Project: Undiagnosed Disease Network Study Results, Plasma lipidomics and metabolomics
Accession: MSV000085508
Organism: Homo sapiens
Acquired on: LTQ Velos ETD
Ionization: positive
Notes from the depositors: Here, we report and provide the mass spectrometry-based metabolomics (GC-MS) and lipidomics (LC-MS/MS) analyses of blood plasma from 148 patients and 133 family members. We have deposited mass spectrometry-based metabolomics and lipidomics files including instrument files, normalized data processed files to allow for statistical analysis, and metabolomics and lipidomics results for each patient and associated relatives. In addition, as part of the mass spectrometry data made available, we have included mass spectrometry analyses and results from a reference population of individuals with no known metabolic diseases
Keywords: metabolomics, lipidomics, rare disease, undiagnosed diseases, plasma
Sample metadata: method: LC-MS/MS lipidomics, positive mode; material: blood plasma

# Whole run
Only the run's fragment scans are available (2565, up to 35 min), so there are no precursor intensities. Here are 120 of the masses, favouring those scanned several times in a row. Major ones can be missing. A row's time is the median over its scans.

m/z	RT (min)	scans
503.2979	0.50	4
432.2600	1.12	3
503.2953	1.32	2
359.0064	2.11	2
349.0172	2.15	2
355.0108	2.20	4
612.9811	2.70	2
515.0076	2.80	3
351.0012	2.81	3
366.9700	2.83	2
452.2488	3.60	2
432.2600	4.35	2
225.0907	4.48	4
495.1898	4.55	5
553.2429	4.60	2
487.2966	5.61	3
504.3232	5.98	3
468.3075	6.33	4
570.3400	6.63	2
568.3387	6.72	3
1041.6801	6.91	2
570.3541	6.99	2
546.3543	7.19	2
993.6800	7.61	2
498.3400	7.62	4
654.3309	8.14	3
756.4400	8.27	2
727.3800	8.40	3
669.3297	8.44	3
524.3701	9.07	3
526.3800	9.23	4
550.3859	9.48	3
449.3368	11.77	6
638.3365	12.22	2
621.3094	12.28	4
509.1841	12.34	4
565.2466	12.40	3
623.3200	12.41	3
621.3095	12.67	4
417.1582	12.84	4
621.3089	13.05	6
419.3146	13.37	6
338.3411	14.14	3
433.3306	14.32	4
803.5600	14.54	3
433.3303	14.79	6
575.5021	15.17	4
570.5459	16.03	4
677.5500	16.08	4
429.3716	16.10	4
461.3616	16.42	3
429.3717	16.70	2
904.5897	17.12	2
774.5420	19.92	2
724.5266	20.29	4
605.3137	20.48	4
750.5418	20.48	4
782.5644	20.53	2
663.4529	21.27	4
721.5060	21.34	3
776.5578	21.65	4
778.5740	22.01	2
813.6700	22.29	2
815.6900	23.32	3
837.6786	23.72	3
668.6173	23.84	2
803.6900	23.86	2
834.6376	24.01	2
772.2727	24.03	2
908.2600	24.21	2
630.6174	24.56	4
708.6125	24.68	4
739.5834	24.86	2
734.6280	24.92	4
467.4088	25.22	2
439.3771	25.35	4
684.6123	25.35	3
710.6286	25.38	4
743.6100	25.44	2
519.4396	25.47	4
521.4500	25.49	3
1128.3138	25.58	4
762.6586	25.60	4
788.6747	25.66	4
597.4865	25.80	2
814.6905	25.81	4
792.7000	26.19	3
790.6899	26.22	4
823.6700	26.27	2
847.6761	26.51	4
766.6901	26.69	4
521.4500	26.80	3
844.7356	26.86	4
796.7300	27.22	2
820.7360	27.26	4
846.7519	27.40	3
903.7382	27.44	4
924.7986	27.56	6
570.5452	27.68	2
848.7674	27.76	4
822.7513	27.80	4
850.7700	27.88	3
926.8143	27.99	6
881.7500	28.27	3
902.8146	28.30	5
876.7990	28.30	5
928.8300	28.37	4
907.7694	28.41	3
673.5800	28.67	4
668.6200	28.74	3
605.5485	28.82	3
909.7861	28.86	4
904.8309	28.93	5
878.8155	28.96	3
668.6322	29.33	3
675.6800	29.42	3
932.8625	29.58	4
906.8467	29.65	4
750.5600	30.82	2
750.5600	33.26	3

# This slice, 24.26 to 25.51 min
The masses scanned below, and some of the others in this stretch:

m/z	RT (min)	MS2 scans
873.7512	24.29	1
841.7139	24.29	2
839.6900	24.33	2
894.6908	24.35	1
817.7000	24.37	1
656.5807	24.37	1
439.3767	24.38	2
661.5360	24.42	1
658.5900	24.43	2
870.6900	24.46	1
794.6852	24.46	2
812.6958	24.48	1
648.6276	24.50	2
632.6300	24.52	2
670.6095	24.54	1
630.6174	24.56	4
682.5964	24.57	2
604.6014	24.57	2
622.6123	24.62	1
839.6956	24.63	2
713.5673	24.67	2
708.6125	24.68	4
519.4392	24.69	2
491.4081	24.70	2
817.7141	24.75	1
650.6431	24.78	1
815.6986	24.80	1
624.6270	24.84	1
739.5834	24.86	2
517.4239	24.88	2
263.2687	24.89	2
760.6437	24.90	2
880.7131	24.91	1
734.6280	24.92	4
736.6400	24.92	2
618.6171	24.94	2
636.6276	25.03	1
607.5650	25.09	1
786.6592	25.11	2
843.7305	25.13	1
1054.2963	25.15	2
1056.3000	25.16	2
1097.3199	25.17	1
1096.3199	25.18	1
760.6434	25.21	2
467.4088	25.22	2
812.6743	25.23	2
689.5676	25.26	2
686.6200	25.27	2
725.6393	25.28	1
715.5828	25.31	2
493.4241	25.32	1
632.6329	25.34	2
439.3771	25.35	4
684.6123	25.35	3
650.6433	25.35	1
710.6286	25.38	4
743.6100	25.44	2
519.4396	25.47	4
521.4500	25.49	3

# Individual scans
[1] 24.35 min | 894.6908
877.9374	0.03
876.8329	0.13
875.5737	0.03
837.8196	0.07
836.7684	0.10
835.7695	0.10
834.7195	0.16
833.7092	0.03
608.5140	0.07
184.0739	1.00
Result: Level 3: PC 44:4 | C52H96NO8P | [M+H]+. Only the total of carbons and double bonds is known.
Annotated peaks: m/z 184.0739 C5H15NO4P+; m/z 608.5140 C37H71NO3P+

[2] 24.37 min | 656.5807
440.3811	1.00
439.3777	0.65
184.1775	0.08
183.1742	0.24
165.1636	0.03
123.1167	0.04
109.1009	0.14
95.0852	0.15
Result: [M+NH4]+ of TG 36:0, C39H74O6 (rule-based lipid annotation).
Annotated peaks: m/z 95.0852 C7H11+; m/z 109.1009 C8H13+; m/z 183.1742 C12H23O+; m/z 439.3777 C27H51O4+

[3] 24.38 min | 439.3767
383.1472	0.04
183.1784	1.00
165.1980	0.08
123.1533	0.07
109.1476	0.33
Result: Ion formula probably C27H51O4+. This scan alone may not settle the call.

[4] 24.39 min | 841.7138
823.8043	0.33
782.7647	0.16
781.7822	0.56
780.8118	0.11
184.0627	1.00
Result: Ion formula probably C49H98N2O6P+. This scan alone may not settle the call.

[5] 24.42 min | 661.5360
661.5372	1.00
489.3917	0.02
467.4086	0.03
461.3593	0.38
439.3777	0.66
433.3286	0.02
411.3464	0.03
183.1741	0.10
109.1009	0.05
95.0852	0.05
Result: Appears at about the same time as scan 2, and together they fit one molecule, C39H74O6, as [M+NH4]+ there and [M+Na]+ here. The ion is then C39H74NaO6+.
Annotated peaks: m/z 95.0852 C7H11+; m/z 109.1009 C8H13+; m/z 183.1741 C12H23O+; m/z 411.3464 C25H47O4+; m/z 439.3777 C27H51O4+; m/z 461.3593 C27H50NaO4+; m/z 661.5372 C39H74NaO6+ precursor

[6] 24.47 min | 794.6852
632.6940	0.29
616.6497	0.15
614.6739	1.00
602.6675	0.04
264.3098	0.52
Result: C48H92NO7+; most likely C48H93NO8 as [M+H-H2O]+. No structure assigned. Class: Sphingolipids. This scan alone may not settle the call.

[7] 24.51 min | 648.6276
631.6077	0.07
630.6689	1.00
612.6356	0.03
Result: Composition C42H82NO3+; not identified further. This scan alone may not settle the call. Much of the strong signal is not assigned to this ion.

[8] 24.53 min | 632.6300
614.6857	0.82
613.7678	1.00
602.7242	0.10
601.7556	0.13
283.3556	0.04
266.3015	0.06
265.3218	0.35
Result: Likely inorganic or metal-containing ion.

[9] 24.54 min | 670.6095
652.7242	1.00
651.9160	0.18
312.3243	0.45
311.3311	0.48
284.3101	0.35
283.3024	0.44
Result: Composition C42H81NNaO3+; not identified further. Another ion of the same compound would help confirm this.

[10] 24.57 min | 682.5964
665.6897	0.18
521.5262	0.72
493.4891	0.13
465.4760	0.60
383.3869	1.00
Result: C41H80NO6+; most likely C41H76O6 as [M+NH4]+. No structure assigned. Class: Glycerolipids. This scan alone may not settle the call.
Annotated peaks: m/z 383.3869 C25H51O2+; m/z 521.5262 C35H69O2+

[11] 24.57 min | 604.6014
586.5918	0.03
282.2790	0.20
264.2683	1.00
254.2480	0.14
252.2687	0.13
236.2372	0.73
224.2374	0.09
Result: Cer 40:1;O2, C40H79NO3, [M+H-H2O]+; ceramide by its class-specific fragments. Sum composition; the individual chains are not resolved.
Annotated peaks: m/z 224.2374 C15H30N+; m/z 236.2372 C16H30N+; m/z 252.2687 C17H34N+; m/z 254.2480 C16H32NO+; m/z 264.2683 C18H34N+; m/z 282.2790 C18H36NO+

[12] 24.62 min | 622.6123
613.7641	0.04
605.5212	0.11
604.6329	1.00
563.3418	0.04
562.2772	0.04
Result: Composition C40H80NO3+; not identified further. This scan alone may not settle the call. Much of the strong signal is not assigned to this ion.

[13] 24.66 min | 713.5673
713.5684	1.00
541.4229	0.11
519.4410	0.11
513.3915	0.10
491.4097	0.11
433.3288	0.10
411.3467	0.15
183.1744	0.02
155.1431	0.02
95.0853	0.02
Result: Ion formula probably C43H78NaO6+.
Annotated peaks: m/z 95.0853 C7H11+; m/z 155.1431 C10H19O+; m/z 183.1744 C12H23O+; m/z 411.3467 C25H47O4+; m/z 491.4097 C31H55O4+; m/z 513.3915 C31H54NaO4+; m/z 519.4410 C33H59O4+; m/z 541.4229 C33H58NaO4+; m/z 713.5684 C43H78NaO6+ precursor

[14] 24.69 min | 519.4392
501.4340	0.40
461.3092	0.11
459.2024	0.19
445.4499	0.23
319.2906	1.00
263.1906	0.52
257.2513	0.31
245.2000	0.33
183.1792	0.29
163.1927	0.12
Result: Composition C33H59O4+; not identified further. This scan alone may not settle the call.

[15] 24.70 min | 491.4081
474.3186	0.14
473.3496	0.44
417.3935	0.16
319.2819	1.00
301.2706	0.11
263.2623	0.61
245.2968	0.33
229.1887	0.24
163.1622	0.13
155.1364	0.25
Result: Composition C31H55O4+; not identified further. This scan alone may not settle the call.

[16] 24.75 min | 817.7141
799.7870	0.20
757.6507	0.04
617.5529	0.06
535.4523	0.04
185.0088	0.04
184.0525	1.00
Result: Likely the lipid SM 42:0;O2 (C47H97N2O6P, [M+H]+). This scan alone may not settle the call.

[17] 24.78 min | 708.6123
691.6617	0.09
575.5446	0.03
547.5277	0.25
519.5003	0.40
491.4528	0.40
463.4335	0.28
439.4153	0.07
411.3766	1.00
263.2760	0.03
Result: Composition C43H82NO6+; not identified further. This scan alone may not settle the call.

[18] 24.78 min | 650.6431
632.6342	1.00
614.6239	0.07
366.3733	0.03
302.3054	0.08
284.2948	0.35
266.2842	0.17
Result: A weak lead: Cer 42:1;O2, C42H83NO3, [M+H]+.
Annotated peaks: m/z 266.2842 C18H36N+; m/z 284.2948 C18H38NO+; m/z 302.3054 C18H40NO2+; m/z 614.6239 C42H80NO+; m/z 632.6342 C42H82NO2+

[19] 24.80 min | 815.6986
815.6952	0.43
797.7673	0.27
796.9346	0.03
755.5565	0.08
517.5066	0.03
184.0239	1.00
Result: Ion formula probably C47H96N2O6P+.

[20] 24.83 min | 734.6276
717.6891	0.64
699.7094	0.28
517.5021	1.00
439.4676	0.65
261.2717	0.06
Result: Composition C45H84NO6+; not identified further. This scan alone may not settle the call. Much of the strong signal is not assigned to this ion.

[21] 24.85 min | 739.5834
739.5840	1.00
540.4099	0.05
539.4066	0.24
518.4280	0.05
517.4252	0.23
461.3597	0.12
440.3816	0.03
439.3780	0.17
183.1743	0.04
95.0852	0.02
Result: C45H80NaO6+; most likely C45H80O6 as [M+Na]+. No structure assigned. Class: Glycerolipids.
Annotated peaks: m/z 95.0852 C7H11+; m/z 183.1743 C12H23O+; m/z 439.3780 C27H51O4+; m/z 517.4252 C33H57O4+; m/z 539.4066 C33H56NaO4+; m/z 739.5840 C45H80NaO6+ precursor

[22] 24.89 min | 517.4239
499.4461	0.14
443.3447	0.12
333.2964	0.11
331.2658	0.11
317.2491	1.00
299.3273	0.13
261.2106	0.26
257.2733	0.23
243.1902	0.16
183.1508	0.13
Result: Composition C33H57O4+; not identified further. This scan alone may not settle the call.

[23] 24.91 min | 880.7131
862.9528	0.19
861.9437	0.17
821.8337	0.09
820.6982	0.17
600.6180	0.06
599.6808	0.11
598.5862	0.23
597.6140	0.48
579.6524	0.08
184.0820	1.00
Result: Ion formula probably C52H99NO7P+.

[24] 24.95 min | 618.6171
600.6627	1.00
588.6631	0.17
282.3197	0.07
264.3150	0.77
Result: Composition C41H80NO2+; not identified further. This scan alone may not settle the call. Much of the strong signal is not assigned to this ion.

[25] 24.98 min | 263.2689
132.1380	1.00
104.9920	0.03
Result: Ion formula probably C14H35N2O2+.
Annotated peaks: m/z 132.1380 C7H18NO+

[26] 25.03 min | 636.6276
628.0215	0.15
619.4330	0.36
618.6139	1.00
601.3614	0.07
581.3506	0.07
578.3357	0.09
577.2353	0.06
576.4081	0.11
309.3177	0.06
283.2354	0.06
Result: Ion formula probably C41H82NO3+.

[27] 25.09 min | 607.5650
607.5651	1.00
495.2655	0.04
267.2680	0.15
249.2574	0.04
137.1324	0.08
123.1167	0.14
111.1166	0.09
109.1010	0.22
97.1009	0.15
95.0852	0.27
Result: Composition C39H75O4+; not identified further. Class: Glycerolipids.
Annotated peaks: m/z 95.0852 C7H11+; m/z 97.1009 C7H13+; m/z 109.1010 C8H13+; m/z 111.1166 C8H15+; m/z 123.1167 C9H15+; m/z 137.1324 C10H17+; m/z 249.2574 C18H33+; m/z 267.2680 C18H35O+; m/z 607.5651 C39H75O4+ precursor

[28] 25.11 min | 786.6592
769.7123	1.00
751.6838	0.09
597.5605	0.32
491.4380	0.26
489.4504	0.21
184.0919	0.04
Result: Ion formula probably C49H88NO6+. Much of the strong signal is not assigned to this ion.

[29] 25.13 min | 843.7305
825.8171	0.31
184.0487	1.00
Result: Likely the lipid SM 44:1;O2 (C49H99N2O6P, [M+H]+). This scan alone may not settle the call.

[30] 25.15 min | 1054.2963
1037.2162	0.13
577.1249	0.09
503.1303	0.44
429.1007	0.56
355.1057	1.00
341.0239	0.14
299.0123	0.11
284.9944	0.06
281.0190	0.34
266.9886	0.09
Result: Likely siloxane background ion. This scan alone may not settle the call.

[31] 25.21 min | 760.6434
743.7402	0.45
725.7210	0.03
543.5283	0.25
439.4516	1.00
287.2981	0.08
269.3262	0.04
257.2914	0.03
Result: Ion formula probably C47H86NO6+.
Annotated peaks: m/z 439.4516 C29H59O2+

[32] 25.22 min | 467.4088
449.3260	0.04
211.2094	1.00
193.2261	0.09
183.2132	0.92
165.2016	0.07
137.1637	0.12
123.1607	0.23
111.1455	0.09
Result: Ion formula probably C29H55O4+. May be an in-source fragment.

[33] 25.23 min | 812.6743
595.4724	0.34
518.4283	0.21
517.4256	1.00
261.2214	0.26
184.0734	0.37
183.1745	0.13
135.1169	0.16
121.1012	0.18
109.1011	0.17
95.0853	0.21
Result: [M+NH4]+ of TG 48:6, C51H86O6 (rule-based lipid annotation).
Annotated peaks: m/z 95.0853 C7H11+; m/z 109.1011 C8H13+; m/z 121.1012 C9H13+; m/z 135.1169 C10H15+; m/z 183.1745 C12H23O+; m/z 261.2214 C18H29O+; m/z 517.4256 C33H57O4+; m/z 595.4724 C39H63O4+

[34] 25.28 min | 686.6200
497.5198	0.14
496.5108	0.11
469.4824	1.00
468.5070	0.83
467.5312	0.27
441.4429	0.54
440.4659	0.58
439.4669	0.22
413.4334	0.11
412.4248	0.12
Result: Ion formula probably C41H82NO6+. What was isolated is the M+2 isotope of that ion.

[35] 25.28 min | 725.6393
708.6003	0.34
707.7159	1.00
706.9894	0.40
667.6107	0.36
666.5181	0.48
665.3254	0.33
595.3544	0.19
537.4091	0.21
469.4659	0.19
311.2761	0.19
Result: Ion formula probably C43H85N2O6+. Another ion of the same compound would help confirm this.

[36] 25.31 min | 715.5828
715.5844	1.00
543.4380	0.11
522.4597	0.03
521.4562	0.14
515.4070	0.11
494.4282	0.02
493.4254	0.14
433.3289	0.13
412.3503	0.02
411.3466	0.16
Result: C43H80NaO6+; most likely C43H80O6 as [M+Na]+. No structure assigned. Class: Glycerolipids.
Annotated peaks: m/z 411.3466 C25H47O4+; m/z 493.4254 C31H57O4+; m/z 515.4070 C31H56NaO4+; m/z 521.4562 C33H61O4+; m/z 543.4380 C33H60NaO4+; m/z 715.5844 C43H80NaO6+ precursor

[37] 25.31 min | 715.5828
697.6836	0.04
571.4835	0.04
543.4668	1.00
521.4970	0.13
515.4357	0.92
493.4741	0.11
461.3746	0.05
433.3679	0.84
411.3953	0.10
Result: Composition C43H80NaO6+; not identified further. This scan alone may not settle the call.

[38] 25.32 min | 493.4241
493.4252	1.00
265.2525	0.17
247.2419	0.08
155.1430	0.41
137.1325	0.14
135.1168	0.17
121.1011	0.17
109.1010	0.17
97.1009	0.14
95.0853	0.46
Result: Composition C31H57O4+; not identified further. Class: Glycerolipids.
Annotated peaks: m/z 95.0853 C7H11+; m/z 97.1009 C7H13+; m/z 109.1010 C8H13+; m/z 121.1011 C9H13+; m/z 135.1168 C10H15+; m/z 137.1325 C10H17+; m/z 155.1430 C10H19O+; m/z 247.2419 C18H31+; m/z 265.2525 C18H33O+; m/z 493.4252 C31H57O4+ precursor

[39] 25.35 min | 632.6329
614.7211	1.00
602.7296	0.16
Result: Ion formula probably C42H82NO2+. This scan alone may not settle the call. Much of the strong signal is not assigned to this ion.

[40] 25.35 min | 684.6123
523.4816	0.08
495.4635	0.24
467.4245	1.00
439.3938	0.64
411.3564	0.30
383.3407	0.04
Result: Ion formula probably C41H82NO6+. Much of the strong signal is not assigned to this ion.

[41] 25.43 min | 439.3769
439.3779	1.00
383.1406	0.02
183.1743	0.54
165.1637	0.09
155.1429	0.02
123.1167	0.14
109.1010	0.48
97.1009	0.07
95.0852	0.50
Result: Ion formula probably C27H51O4+. Class: Glycerolipids.
Annotated peaks: m/z 95.0852 C7H11+; m/z 97.1009 C7H13+; m/z 109.1010 C8H13+; m/z 123.1167 C9H15+; m/z 155.1429 C10H19O+; m/z 165.1637 C12H21+; m/z 183.1743 C12H23O+; m/z 439.3779 C27H51O4+ precursor

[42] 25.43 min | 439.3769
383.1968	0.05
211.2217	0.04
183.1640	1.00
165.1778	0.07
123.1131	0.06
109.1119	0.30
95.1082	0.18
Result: Ion formula probably C27H51O4+. This scan alone may not settle the call.

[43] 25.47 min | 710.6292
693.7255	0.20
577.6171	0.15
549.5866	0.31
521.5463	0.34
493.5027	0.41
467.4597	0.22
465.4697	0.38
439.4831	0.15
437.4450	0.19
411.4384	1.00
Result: Elutes with scan 36, and the two masses fit one molecule, C43H80O6, as [M+Na]+ there and [M+NH4]+ here. The ion is then C43H84NO6+.

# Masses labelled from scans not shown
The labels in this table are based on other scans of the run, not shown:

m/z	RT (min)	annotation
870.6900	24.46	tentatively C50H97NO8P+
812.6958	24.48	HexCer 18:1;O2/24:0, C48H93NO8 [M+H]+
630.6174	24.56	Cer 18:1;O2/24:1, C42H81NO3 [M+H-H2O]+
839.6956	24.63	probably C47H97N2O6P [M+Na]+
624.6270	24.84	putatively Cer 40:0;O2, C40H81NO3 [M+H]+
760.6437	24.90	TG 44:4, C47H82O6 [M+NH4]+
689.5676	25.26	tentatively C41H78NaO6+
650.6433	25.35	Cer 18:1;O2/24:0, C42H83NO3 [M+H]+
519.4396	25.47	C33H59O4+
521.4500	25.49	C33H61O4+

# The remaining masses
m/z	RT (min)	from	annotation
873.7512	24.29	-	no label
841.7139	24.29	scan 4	tentatively C49H98N2O6P+
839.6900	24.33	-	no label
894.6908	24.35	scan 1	PC 44:4, C52H96NO8P [M+H]+
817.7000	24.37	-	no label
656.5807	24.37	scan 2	TG 36:0, C39H74O6 [M+NH4]+
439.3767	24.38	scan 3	tentatively C27H51O4+
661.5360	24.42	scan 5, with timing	probably [M+Na]+ of the molecule that gives 656.5807 (TG 36:0)
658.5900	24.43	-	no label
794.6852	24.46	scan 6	probably C48H93NO8 [M+H-H2O]+
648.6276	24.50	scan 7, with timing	probably [M+H]+ of the molecule that gives 630.6174 (Cer 18:1;O2/24:1)
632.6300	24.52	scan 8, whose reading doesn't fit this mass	no label
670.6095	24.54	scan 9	probably C42H81NNaO3+
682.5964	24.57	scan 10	probably C41H76O6 [M+NH4]+
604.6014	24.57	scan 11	Cer 40:1;O2, C40H79NO3 [M+H-H2O]+
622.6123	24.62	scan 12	probably C40H80NO3+ (the spectrum may be mixed)
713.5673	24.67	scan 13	tentatively C43H78NaO6+
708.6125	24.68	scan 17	probably C43H82NO6+
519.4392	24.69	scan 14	probably C33H59O4+
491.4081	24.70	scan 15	probably C31H55O4+
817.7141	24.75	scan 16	likely SM 42:0;O2, C47H97N2O6P [M+H]+
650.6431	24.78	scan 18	tentatively Cer 42:1;O2, C42H83NO3 [M+H]+
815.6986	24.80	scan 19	tentatively C47H96N2O6P+
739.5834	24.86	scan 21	probably C45H80O6 [M+Na]+
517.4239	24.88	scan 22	probably C33H57O4+
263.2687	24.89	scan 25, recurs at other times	tentatively C14H35N2O2+ (perhaps background, or a peak's tail)
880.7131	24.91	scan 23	tentatively C52H99NO7P+
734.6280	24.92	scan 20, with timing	probably [M+NH4]+ of the molecule that gives 739.5834 (C45H80O6)
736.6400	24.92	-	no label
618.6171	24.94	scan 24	probably C41H80NO2+ (the spectrum may be mixed)
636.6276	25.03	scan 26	tentatively C41H82NO3+
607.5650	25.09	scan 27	C39H75O4+
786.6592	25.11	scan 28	tentatively C49H88NO6+ (the spectrum may be mixed)
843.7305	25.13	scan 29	likely SM 44:1;O2, C49H99N2O6P [M+H]+
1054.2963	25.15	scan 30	probably a siloxane background ion
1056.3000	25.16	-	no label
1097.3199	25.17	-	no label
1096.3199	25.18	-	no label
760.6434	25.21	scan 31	tentatively C47H86NO6+
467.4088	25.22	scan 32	tentatively C29H55O4+
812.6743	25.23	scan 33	TG 48:6, C51H86O6 [M+NH4]+
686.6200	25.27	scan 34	perhaps an isotope peak of C41H82NO6+
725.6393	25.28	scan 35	tentatively C43H85N2O6+
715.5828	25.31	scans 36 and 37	probably C43H80O6 [M+Na]+
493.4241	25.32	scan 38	C31H57O4+
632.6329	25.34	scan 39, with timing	probably [M+H-H2O]+ of the molecule that gives 650.6433 (Cer 18:1;O2/24:0)
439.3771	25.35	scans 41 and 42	tentatively C27H51O4+
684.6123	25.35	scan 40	tentatively C41H82NO6+ (the spectrum may be mixed)
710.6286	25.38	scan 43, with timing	probably [M+NH4]+ of the molecule that gives 715.5828 (C43H80O6)
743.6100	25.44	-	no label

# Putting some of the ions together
- At 24.37 min, 2 masses probably come from one molecule, TG 36:0 (C39H74O6): 656.5807 [M+NH4]+ and 661.5360 [M+Na]+.
- At 24.56 min, 2 masses probably come from one molecule, Cer 18:1;O2/24:1 (C42H81NO3): 630.6174 [M+H-H2O]+ and 648.6276 [M+H]+.
- At 24.86 min, 2 masses probably come from one molecule, C45H80O6: 739.5834 [M+Na]+ and 734.6280 [M+NH4]+.
- At 25.31 min, 2 masses probably come from one molecule, C43H80O6: 715.5828 [M+Na]+ and 710.6286 [M+NH4]+.
- At 25.35 min, 2 masses probably come from one molecule, Cer 18:1;O2/24:0 (C42H83NO3): 650.6433 [M+H]+ and 632.6329 [M+H-H2O]+.